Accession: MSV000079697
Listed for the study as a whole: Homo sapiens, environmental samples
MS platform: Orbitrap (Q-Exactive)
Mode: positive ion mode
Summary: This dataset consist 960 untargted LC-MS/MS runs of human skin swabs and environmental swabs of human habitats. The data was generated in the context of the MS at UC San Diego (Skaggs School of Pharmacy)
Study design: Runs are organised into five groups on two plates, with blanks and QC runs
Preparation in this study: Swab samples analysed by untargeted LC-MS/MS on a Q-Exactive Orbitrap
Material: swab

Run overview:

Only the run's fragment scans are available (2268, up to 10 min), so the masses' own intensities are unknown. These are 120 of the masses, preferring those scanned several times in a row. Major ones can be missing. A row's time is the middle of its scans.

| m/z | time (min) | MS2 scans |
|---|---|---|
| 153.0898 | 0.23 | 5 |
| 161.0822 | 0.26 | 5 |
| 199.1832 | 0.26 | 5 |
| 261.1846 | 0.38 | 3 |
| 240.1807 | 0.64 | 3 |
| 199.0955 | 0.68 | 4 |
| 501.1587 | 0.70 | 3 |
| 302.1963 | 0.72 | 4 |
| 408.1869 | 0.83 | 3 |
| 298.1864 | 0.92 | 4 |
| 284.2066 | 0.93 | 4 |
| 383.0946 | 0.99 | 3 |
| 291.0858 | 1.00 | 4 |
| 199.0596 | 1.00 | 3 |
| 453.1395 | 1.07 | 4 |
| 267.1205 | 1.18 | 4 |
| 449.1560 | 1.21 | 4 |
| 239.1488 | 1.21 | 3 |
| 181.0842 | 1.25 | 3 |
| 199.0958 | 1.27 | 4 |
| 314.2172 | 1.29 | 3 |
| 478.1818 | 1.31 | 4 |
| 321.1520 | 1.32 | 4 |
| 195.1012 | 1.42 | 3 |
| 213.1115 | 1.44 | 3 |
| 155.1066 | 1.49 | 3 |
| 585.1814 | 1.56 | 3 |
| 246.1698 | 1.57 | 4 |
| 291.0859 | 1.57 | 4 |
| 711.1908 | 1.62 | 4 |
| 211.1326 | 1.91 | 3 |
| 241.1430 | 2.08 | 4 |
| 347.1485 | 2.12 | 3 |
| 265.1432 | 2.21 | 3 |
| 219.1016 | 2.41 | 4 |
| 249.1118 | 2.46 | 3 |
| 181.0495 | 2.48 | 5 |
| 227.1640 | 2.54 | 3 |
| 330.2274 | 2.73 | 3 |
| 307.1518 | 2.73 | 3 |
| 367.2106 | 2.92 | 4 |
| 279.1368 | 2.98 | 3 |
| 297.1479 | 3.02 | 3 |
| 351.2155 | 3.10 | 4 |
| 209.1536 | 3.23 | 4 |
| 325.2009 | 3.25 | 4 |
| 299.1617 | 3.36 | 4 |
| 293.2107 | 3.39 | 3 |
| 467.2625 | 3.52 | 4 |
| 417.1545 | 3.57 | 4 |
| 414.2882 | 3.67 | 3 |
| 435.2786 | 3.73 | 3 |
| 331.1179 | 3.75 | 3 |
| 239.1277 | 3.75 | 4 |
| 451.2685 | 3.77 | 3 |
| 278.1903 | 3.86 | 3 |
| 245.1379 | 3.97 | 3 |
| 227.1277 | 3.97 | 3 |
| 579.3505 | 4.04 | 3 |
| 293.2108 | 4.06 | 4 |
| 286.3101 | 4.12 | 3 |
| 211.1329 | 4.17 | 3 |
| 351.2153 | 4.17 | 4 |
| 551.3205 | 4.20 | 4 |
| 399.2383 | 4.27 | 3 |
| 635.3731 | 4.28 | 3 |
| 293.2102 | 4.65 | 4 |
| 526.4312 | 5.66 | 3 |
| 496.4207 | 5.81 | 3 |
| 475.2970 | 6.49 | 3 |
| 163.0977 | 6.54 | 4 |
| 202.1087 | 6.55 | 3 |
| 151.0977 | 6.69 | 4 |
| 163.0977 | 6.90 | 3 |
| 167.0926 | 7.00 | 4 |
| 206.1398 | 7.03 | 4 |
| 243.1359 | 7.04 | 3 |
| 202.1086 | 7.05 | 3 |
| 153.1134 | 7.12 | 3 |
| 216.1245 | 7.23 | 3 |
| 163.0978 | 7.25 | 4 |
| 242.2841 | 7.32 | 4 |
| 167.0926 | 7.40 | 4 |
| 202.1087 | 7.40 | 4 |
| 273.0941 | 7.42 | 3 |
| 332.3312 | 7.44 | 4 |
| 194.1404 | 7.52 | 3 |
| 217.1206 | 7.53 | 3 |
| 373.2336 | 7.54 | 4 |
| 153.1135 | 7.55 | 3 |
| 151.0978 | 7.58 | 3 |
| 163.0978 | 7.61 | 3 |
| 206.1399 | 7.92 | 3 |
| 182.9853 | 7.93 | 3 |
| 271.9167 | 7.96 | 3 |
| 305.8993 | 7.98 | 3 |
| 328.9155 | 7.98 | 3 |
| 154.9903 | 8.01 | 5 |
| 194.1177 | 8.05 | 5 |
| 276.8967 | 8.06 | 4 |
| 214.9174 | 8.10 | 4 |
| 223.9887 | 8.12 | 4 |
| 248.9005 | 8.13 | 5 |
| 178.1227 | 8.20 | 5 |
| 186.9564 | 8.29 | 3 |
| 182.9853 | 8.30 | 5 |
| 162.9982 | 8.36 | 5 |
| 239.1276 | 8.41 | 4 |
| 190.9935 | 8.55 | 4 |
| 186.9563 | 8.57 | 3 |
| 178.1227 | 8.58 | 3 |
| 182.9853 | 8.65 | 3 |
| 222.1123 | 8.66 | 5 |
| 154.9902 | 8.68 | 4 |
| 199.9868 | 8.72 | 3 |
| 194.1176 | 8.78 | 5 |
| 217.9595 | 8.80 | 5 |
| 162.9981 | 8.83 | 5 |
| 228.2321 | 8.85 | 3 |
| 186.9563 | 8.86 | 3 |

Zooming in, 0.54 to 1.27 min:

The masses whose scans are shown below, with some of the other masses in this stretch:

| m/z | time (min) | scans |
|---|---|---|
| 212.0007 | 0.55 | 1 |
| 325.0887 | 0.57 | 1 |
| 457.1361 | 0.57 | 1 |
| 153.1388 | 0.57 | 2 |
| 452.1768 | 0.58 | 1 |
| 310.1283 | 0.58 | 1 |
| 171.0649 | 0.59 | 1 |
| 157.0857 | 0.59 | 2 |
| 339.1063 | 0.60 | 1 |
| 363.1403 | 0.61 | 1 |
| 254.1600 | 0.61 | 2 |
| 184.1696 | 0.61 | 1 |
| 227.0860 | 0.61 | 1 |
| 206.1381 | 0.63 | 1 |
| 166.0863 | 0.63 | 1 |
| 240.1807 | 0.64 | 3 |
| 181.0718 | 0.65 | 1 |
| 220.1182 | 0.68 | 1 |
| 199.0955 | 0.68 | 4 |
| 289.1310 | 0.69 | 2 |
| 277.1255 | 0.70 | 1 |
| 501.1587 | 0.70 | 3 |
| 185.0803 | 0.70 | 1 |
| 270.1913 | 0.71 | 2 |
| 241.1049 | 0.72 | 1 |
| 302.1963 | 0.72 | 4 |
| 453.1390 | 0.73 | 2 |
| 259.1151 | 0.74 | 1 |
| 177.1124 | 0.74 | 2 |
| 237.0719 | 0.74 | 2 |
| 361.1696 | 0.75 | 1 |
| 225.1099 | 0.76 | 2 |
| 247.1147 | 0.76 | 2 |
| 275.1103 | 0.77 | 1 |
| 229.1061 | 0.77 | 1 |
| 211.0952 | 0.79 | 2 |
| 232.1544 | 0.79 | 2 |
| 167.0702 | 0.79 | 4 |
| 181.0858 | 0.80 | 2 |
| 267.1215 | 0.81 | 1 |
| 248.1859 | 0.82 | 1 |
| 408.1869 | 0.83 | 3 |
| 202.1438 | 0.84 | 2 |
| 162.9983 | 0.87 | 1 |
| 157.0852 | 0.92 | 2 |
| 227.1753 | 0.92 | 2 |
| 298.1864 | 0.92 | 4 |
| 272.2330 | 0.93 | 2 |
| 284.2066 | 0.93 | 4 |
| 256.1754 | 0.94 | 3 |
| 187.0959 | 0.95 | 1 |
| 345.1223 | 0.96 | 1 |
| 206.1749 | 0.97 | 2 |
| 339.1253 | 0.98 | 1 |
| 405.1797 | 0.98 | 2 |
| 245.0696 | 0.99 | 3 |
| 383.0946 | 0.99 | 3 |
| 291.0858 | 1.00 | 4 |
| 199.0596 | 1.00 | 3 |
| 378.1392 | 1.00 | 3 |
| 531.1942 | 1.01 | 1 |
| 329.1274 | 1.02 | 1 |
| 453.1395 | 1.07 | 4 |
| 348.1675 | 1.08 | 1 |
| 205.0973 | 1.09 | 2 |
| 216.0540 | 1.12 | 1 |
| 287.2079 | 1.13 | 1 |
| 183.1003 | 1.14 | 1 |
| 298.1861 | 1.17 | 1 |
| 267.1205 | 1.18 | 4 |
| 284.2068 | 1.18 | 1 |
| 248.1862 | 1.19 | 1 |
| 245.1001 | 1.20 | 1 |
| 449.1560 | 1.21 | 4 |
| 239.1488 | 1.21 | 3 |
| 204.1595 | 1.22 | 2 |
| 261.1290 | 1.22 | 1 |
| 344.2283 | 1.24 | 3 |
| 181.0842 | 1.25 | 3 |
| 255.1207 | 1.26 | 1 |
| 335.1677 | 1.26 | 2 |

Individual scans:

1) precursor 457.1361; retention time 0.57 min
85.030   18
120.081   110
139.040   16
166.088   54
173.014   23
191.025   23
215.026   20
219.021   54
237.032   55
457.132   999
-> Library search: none. No formula scored well. By mass alone: 120.081 C8H10N+. Commonly read as 120.081 (phenylalanine immonium), though other structures fit.

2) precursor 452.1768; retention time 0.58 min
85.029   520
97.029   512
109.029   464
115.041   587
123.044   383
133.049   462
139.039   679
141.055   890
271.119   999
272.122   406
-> Ion formula probably C18H30NO12+. Estimated probability 0.87.
Peaks: m/z 271.119 C13H19O6+ loss of C5H11NO6; m/z 141.055 C7H9O3+; m/z 139.039 C7H7O3+; m/z 133.049 C5H9O4+; m/z 123.044 C7H7O2+; m/z 109.029 C6H5O2+; m/z 97.029 C5H5O2+; m/z 85.029 C4H5O2+

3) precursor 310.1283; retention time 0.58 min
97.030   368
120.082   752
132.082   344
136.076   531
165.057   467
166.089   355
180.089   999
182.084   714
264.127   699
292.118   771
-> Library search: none. No formula scored well. Precursor loses H2O to 292.118. By mass alone: 136.076 C8H10NO+. Commonly read as 136.076 (tyrosine immonium), though other structures fit.

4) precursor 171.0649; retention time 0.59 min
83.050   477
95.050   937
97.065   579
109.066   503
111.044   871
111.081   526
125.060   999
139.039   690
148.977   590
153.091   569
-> The ion is C8H11O4+. This scan alone may not settle the call. Estimated probability 0.98.
Peaks: m/z 139.039 C7H7O3+ loss of CH4O; m/z 125.060 C7H9O2+ loss of CH2O2; m/z 111.044 C6H7O2+ loss of C2H4O2; m/z 97.065 C6H9O+ loss of C2H2O3; m/z 95.050 C6H7O+ loss of C2H4O3; m/z 83.050 C5H7O+ loss of C3H4O3

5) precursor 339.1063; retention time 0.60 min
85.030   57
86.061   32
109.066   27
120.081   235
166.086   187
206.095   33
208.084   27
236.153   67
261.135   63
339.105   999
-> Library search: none. No formula scored well. By mass alone: 120.081 C8H10N+. Commonly read as 120.081 (phenylalanine immonium), though other structures fit.

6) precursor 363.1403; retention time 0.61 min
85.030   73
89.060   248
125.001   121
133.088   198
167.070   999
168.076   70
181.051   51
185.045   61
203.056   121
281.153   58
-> C12H28O10P+; most likely C12H27O10P as [M+H]+. No structure assigned. This scan alone may not settle the call. Estimated probability 0.73.
Peaks: m/z 185.045 C8H9O5+; m/z 167.070 C9H11O3+; m/z 89.060 C4H9O2+
Ranked candidates for C12H27O10P [M+H]+: hexaethylene glycol monophosphate, O=P(O)(O)OCCOCCOCCOCCOCCOCCO 0.11; bis[2-[2-(2-hydroxyethoxy)ethoxy]ethyl] hydrogen phosphate, O=P(O)(OCCOCCOCCO)OCCOCCOCCO 0.10; none of these 0.79

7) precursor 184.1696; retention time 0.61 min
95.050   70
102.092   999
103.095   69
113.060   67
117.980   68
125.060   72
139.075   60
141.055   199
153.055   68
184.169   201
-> C11H22NO+; most likely C11H21NO as [M+H]+. No structure assigned. Estimated probability 0.75.
Peaks: m/z 184.169 C11H22NO+ precursor; m/z 102.092 C5H12NO+ loss of C6H10; m/z 95.050 C6H7O+

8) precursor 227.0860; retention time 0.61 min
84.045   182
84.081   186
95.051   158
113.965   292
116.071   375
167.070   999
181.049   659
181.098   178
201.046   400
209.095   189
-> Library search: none. No formula scored well. By mass alone: 116.071 C5H10NO2+, 84.081 C5H10N+, 84.045 C4H6NO+. Commonly read as 84.081 (lysine or pipecolate immonium), 84.045 (glutamate or glutamine fragment), though other structures fit.

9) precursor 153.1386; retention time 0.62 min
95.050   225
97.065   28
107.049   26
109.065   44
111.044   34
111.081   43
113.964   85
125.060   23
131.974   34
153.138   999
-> Ion formula probably C9H17N2+. This ion alone may not settle the call.

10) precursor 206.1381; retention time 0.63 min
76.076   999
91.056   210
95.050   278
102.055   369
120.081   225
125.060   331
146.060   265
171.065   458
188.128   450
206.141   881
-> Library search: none. No formula scored well. Precursor loses H2O to 188.128. By mass alone: 102.055 C4H8NO2+, 76.076 C3H10NO+.

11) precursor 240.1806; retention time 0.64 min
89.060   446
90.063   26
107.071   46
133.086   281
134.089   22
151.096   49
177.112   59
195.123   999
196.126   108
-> [M+NH4]+ of C10H22O5, probably 3,6,9,12-Tetraoxatetradecan-1-ol, CCOCCOCCOCCOCCO. Estimated probability 0.73. Likely class: Organooxygen compounds.
Peaks: m/z 195.123 C8H19O5+ loss of C2H7N; m/z 177.112 C8H17O4+; m/z 151.096 C6H15O4+ (*OCCOCCOCCO); m/z 107.071 C4H11O3+ (*OCCOCCO); m/z 89.060 C4H9O2+
Ranked candidates for C10H22O5 [M+NH4]+: 3,6,9,12-Tetraoxatetradecan-1-ol, CCOCCOCCOCCOCCO 0.73; none of these 0.27

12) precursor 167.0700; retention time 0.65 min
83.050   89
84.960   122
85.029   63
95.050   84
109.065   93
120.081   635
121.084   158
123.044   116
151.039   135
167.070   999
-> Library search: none. No formula scored well. By mass alone: 123.044 C7H7O2+, 109.065 C7H9O+, 95.050 C6H7O+, 85.029 C4H5O2+, 83.050 C5H7O+.

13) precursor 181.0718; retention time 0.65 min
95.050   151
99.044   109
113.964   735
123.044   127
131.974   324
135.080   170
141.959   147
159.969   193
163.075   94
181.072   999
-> Ion formula probably C7H9N4O2+.

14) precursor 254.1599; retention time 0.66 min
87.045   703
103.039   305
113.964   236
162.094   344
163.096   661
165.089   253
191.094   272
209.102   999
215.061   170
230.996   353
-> The ion is C10H24NO6+. This scan alone may not settle the call.

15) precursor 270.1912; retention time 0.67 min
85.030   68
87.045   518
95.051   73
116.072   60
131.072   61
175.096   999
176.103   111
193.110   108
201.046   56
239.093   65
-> C11H28NO6+; most likely C11H24O6 as [M+NH4]+. No structure assigned. This scan alone may not settle the call. Estimated probability 0.74.
Peaks: m/z 175.096 C8H15O4+; m/z 87.045 C4H7O2+

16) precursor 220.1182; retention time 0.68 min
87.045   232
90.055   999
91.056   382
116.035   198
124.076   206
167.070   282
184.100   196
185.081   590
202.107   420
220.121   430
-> [M+H]+ of C9H17NO5, probably pantothenic acid, CC(C)(CO)C(O)C(=O)NCCC(=O)O. Estimated probability 0.77.
Peaks: m/z 220.121 C9H18NO5+ precursor; m/z 202.107 C9H16NO4+ loss of H2O; m/z 185.081 C9H13O4+ loss of H2O + NH3; m/z 167.070 C9H11O3+ loss of 2 H2O + NH3; m/z 124.076 C7H10NO+; m/z 116.035 C4H6NO3+ (*C(=O)NCCC(=O)O); m/z 90.055 C3H8NO2+ loss of C6H10O3; m/z 87.045 C4H7O2+ loss of C5H11NO3
Ranked candidates for C9H17NO5 [M+H]+: pantothenic acid, CC(C)(CO)C(O)C(=O)NCCC(=O)O 0.77; 2-[(2,4-dihydroxy-3,3-dimethylbutanoyl)amino]propanoic acid, CC(NC(=O)C(O)C(C)(C)CO)C(=O)O 0.08; none of these 0.15

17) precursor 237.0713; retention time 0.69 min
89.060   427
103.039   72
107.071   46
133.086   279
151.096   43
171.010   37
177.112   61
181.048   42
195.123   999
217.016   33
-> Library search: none. No formula scored well. By mass alone: 103.039 C4H7O3+.

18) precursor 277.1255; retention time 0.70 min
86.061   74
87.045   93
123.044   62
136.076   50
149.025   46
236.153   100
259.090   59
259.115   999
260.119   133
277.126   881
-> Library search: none. No formula scored well. Precursor loses H2O to 259.115. By mass alone: 123.044 C7H7O2+.

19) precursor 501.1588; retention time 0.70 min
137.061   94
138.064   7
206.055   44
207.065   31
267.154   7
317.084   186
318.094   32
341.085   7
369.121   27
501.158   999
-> [M+Na]+ of C20H30O13; a weak lead is COc1cc(OC)c(OC2OC(COC3OCC(O)(CO)C3O)C(O)C(O)C2O)c(OC)c1 or something close to it. Estimated probability 0.51. Likely class: Organooxygen compounds.
Peaks: m/z 501.158 C20H30NaO13+ precursor; m/z 317.084 C11H18NaO9+ loss of C9H12O4; m/z 207.065 C11H11O4+; m/z 206.055 C9H11NaO4+•

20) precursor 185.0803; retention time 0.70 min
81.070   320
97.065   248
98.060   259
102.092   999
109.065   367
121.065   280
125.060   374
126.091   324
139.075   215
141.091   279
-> The ion is C9H13O4+. Possibly formed in the source. Estimated probability 0.95.
Peaks: m/z 141.091 C8H13O2+ loss of CO2; m/z 139.075 C8H11O2+ loss of CH2O2; m/z 125.060 C7H9O2+ loss of C2H4O2; m/z 121.065 C8H9O+ loss of CH2O2 + H2O; m/z 109.065 C7H9O+ loss of C2H4O3; m/z 97.065 C6H9O+ loss of C3H4O3; m/z 81.070 C6H9+ loss of C3H4O4

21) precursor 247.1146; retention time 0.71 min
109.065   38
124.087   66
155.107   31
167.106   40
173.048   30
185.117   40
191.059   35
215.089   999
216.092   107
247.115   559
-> Ion formula probably C9H20NaO6+. This scan alone may not settle the call. Estimated probability 0.77.
Peaks: m/z 247.115 C9H20NaO6+ precursor; m/z 215.089 C8H16NaO5+ loss of CH4O

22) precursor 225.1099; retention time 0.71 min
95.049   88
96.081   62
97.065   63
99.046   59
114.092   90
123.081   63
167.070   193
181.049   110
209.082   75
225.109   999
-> C10H18NaO4+; most likely C10H18O4 as [M+Na]+. No structure assigned.

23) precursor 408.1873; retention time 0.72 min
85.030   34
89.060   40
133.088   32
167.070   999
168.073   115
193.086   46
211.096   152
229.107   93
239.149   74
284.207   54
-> [M+NH4]+ of C17H26O10; a weak lead is COc1cc(CC(O)CO)cc(OC)c1OC1OC(CO)C(O)C(O)C1O or something close to it. Estimated probability 0.53.
Peaks: m/z 239.149 C10H23O6+ loss of C7H7NO4; m/z 229.107 C11H17O5+ loss of C6H13NO5; m/z 211.096 C11H15O4+ loss of C6H15NO6; m/z 193.086 C11H13O3+; m/z 167.070 C9H11O3+

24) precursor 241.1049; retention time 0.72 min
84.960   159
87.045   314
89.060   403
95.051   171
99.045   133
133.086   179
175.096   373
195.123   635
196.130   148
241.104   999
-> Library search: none. No formula scored well. By mass alone: 133.086 C6H13O3+, 89.060 C4H9O2+, 87.045 C4H7O2+. Commonly read as 133.086 (polyethylene glycol unit), 89.060 (polyethylene glycol unit), though other structures fit.

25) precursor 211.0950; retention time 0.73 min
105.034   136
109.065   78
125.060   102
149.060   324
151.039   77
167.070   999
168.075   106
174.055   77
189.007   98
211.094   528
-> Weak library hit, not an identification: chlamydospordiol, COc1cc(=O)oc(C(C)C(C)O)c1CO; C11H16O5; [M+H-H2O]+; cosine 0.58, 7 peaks. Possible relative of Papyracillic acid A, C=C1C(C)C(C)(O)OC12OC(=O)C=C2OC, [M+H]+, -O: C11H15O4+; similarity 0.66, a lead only. No formula scored well. By mass alone: 125.060 C7H9O2+, 109.065 C7H9O+.

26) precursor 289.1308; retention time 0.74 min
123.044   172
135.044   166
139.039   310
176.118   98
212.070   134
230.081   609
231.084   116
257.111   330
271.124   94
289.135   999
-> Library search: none. No formula scored well. By mass alone: 123.044 C7H7O2+.

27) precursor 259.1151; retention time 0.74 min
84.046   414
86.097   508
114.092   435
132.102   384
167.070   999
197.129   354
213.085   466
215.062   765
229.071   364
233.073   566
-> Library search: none. No formula scored well. By mass alone: 114.092 C6H12NO+.

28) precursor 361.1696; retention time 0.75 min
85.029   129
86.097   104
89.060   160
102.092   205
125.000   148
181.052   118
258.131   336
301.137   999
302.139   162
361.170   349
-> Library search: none. No formula scored well. By mass alone: 102.092 C5H12NO+, 89.060 C4H9O2+, 86.097 C5H12N+, 85.029 C4H5O2+. Commonly read as 89.060 (polyethylene glycol unit), though other structures fit.

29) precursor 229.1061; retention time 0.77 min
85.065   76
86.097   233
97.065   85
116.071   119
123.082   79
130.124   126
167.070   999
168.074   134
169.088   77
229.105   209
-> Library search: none. No formula scored well. By mass alone: 97.065 C6H9O+, 86.097 C5H12N+, 85.065 C5H9O+. Commonly read as 86.097 (leucine or isoleucine immonium), though other structures fit.

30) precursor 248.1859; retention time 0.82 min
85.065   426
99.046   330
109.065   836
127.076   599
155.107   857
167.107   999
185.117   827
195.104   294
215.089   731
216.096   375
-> C12H26NO4+; most likely C12H22O4 as [M+NH4]+. No structure assigned.

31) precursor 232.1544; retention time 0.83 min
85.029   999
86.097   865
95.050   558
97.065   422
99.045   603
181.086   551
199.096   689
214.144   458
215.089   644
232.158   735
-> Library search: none. Candidate ion formulas, none certain: C11H22NO4+ 0.72. Top candidate: [M+H]+ of C11H21NO4. Under C11H22NO4+: fragments: 214.144 C11H20NO3+, 99.045 C5H7O2+, 97.065 C6H9O+, 95.050 C6H7O+, 86.097 C5H12N+, 85.029 C4H5O2+. Precursor loses H2O to 214.144, C6H10O4 to 86.097.

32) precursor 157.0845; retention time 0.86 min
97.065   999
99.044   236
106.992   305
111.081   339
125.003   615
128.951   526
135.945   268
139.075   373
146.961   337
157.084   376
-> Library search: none. No formula scored well. By mass alone: 111.081 C7H11O+, 99.044 C5H7O2+, 97.065 C6H9O+.

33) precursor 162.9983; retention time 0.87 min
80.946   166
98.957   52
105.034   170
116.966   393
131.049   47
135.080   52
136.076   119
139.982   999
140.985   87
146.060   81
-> Likely inorganic or metal-containing ion. Estimated probability 0.80.

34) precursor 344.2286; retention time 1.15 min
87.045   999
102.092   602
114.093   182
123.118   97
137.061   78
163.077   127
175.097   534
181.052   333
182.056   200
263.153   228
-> Ion formula probably C14H34NO8+. This scan alone may not settle the call. Estimated probability 0.85.
Peaks: m/z 175.097 C8H15O4+; m/z 123.118 C9H15+; m/z 87.045 C4H7O2+

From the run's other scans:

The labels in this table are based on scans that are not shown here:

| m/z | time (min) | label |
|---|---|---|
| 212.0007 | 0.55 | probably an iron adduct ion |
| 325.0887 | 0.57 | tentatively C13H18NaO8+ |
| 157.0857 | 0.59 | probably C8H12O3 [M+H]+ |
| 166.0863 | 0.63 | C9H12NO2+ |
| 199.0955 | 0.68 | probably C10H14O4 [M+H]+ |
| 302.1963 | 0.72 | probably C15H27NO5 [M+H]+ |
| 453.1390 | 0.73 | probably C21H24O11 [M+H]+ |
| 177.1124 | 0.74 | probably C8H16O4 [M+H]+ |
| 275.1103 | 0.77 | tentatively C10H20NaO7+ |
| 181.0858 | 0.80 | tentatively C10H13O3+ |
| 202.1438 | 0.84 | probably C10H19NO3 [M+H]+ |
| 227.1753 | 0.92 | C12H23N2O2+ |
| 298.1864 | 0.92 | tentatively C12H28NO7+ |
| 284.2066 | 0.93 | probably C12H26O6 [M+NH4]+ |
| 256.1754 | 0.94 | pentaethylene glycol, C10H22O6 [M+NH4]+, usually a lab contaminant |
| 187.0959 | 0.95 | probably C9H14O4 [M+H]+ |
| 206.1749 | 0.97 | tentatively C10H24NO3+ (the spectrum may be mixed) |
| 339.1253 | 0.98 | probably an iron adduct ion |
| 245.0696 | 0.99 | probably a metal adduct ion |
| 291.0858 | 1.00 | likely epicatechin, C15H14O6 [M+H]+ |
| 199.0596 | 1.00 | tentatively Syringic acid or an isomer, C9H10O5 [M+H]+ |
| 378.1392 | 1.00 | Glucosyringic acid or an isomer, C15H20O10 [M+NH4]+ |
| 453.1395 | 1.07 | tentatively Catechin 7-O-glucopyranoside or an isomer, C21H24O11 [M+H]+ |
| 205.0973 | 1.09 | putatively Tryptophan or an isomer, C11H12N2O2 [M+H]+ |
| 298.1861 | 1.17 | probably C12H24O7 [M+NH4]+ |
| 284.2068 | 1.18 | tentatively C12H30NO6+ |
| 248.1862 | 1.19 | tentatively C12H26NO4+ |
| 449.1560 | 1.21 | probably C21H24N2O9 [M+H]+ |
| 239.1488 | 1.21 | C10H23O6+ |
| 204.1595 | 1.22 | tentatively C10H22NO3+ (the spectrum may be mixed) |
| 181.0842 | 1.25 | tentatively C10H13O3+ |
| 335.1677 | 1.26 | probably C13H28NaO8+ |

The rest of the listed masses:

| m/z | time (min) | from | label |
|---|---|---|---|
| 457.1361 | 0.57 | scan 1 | unlabelled |
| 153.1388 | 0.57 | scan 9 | tentatively C9H17N2+ |
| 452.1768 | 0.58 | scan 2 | tentatively C18H30NO12+ |
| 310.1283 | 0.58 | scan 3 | unlabelled |
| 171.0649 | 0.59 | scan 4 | probably C8H11O4+ |
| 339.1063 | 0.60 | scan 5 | unlabelled |
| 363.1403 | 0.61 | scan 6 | probably C12H27O10P [M+H]+ |
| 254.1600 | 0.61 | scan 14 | probably C10H24NO6+ |
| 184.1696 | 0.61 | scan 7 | probably C11H21NO [M+H]+ |
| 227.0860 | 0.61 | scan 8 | unlabelled |
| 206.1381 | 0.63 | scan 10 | unlabelled |
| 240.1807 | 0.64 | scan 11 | likely 3,6,9,12-Tetraoxatetradecan-1-ol, C10H22O5 [M+NH4]+, usually a lab contaminant |
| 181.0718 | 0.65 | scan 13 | tentatively C7H9N4O2+ |
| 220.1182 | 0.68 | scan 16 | likely pantothenic acid, C9H17NO5 [M+H]+ |
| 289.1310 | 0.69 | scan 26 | unlabelled |
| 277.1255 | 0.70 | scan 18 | unlabelled |
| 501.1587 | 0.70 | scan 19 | tentatively COc1cc(OC)c(OC2OC(COC3OCC(O)(CO)C3O)C(O)C(O)C2O)c(OC)c1 or an isomer, C20H30O13 [M+Na]+ |
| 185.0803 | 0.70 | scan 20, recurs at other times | C9H13O4+ (perhaps background, or a peak's tail) |
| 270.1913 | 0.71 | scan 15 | probably C11H24O6 [M+NH4]+ |
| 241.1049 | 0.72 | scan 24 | unlabelled |
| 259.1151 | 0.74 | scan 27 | unlabelled |
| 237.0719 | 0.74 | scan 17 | unlabelled |
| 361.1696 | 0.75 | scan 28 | unlabelled |
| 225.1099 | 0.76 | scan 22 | probably C10H18O4 [M+Na]+ |
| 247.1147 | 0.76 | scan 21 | tentatively C9H20NaO6+ |
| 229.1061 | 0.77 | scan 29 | unlabelled |
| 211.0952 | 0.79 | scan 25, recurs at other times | unlabelled (perhaps background, or a peak's tail) |
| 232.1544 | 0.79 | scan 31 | unlabelled |
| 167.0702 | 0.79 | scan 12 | unlabelled |
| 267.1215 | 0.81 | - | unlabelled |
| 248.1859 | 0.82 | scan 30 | probably C12H22O4 [M+NH4]+ |
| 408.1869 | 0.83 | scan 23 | tentatively COc1cc(CC(O)CO)cc(OC)c1OC1OC(CO)C(O)C(O)C1O or an isomer, C17H26O10 [M+NH4]+ |
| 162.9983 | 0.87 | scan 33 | probably an inorganic or metal-containing ion |
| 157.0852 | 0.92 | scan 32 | unlabelled |
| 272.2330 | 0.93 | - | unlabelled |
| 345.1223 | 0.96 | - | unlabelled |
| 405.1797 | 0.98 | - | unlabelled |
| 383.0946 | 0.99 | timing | probably [M+Na]+ of the molecule that gives 378.1392 (Glucosyringic acid or an isomer) |
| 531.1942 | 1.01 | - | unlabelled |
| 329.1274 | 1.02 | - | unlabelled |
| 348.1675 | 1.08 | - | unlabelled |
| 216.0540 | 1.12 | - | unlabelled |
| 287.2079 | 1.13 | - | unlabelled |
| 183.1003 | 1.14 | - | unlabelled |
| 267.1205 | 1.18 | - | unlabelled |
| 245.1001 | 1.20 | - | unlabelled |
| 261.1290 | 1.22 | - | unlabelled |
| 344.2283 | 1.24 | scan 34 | tentatively C14H34NO8+ |
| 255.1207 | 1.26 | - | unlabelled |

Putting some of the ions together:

- At 1.00 min, 2 masses probably come from one molecule, Glucosyringic acid or an isomer (C15H20O10): 378.1392 [M+NH4]+ and 383.0946 [M+Na]+.